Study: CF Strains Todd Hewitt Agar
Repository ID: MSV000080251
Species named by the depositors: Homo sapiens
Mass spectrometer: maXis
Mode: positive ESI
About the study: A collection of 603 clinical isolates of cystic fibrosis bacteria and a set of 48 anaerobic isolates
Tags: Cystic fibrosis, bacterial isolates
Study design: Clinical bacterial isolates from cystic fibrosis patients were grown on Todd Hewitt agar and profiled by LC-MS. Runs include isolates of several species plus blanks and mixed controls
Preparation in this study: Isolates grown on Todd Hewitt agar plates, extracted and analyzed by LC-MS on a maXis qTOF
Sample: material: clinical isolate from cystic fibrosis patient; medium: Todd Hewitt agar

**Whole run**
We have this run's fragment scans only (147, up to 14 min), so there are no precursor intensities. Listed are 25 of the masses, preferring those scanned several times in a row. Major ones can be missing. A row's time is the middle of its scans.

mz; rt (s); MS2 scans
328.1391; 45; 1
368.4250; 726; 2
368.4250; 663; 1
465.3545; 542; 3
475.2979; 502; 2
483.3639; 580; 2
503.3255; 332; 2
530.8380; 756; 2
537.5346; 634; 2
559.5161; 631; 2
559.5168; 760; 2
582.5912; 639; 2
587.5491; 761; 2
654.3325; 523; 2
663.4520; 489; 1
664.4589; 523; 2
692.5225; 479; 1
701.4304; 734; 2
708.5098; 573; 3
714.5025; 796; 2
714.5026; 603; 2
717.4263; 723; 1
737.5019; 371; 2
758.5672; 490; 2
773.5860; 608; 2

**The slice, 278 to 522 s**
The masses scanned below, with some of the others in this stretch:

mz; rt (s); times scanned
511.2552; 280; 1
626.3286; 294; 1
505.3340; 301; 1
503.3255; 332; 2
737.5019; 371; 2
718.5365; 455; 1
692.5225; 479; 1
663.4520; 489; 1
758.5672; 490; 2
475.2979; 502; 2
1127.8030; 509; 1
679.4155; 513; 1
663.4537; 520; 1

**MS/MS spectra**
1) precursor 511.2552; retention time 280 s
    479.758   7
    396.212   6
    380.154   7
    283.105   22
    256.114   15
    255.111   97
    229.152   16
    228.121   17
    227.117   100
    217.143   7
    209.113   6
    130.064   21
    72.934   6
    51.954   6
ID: Ion C27H35N4O6+, likely [M+H]+ of C27H34N4O6; structure open.
Assigned peaks: m/z 130.064 C9H8N+; m/z 209.113 C7H17N2O5+; m/z 227.117 C14H15N2O+; m/z 229.152 C11H21N2O3+; m/z 255.111 C15H15N2O2+; m/z 396.212 C19H30N3O6+

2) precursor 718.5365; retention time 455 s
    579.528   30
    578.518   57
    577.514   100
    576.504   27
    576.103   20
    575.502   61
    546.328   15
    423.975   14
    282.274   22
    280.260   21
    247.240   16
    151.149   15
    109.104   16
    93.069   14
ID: [M+H]+ of PE 34:1, C39H76NO8P (rule-based lipid annotation). Only the total of carbons and double bonds is known.
Assigned peaks: m/z 93.069 C7H9+; m/z 247.240 C18H31+; m/z 280.260 C18H34NO+; m/z 575.502 C37H67O4+; m/z 577.514 C37H69O4+

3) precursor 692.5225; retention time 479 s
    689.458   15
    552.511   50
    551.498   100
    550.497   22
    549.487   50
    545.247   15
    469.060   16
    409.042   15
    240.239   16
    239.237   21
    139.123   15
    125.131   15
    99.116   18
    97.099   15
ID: Lipid: PE 32:0 (C37H74NO8P, [M+H]+). Only the total of carbons and double bonds is known.
Assigned peaks: m/z 99.116 C7H15+; m/z 125.131 C9H17+; m/z 239.237 C16H31O+; m/z 549.487 C35H65O4+; m/z 550.497 C31H69NO4P+; m/z 551.498 C35H67O4+

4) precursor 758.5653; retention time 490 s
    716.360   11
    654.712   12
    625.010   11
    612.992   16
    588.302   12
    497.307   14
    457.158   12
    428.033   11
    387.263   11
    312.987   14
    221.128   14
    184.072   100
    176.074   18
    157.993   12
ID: Lipid: PC 34:2 (C42H80NO8P, [M+H]+). Sum composition; the individual chains are not resolved.
Assigned peaks: m/z 184.072 C5H15NO4P+; m/z 221.128 C10H22O3P+; m/z 387.263 C21H40O4P+

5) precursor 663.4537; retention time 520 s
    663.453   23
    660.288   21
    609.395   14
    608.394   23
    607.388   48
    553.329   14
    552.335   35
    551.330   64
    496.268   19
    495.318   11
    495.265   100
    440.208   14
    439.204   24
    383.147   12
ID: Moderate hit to Tris(2,4-di-tert-butylphenyl)phosphate, CC(C)(C)c1ccc(OP(=O)(Oc2ccc(C(C)(C)C)cc2C(C)(C)C)Oc2ccc(C(C)(C)C)cc2C(C)(C)C)c(C(C)(C)C)c1; C42H63O4P as [M+H]+. The formula is firmer than the structure.
Assigned peaks: m/z 439.204 C26H32O4P+; m/z 495.265 C30H40O4P+; m/z 551.330 C34H48O4P+; m/z 607.388 C38H56O4P+ (loss of C4H8); m/z 663.453 C42H64O4P+ precursor

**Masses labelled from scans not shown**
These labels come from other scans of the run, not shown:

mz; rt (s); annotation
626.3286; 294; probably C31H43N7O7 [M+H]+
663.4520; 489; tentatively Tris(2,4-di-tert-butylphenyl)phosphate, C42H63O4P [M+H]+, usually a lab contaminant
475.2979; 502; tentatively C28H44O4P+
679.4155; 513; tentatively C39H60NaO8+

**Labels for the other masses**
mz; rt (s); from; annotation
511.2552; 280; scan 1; probably C27H34N4O6 [M+H]+
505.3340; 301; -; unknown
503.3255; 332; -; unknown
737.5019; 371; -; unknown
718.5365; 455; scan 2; PE 34:1, C39H76NO8P [M+H]+
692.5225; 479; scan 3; PE 32:0, C37H74NO8P [M+H]+
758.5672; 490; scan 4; PC 34:2, C42H80NO8P [M+H]+
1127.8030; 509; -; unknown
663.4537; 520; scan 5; tentatively Tris(2,4-di-tert-butylphenyl)phosphate or an isomer, C42H63O4P [M+H]+, usually a lab contaminant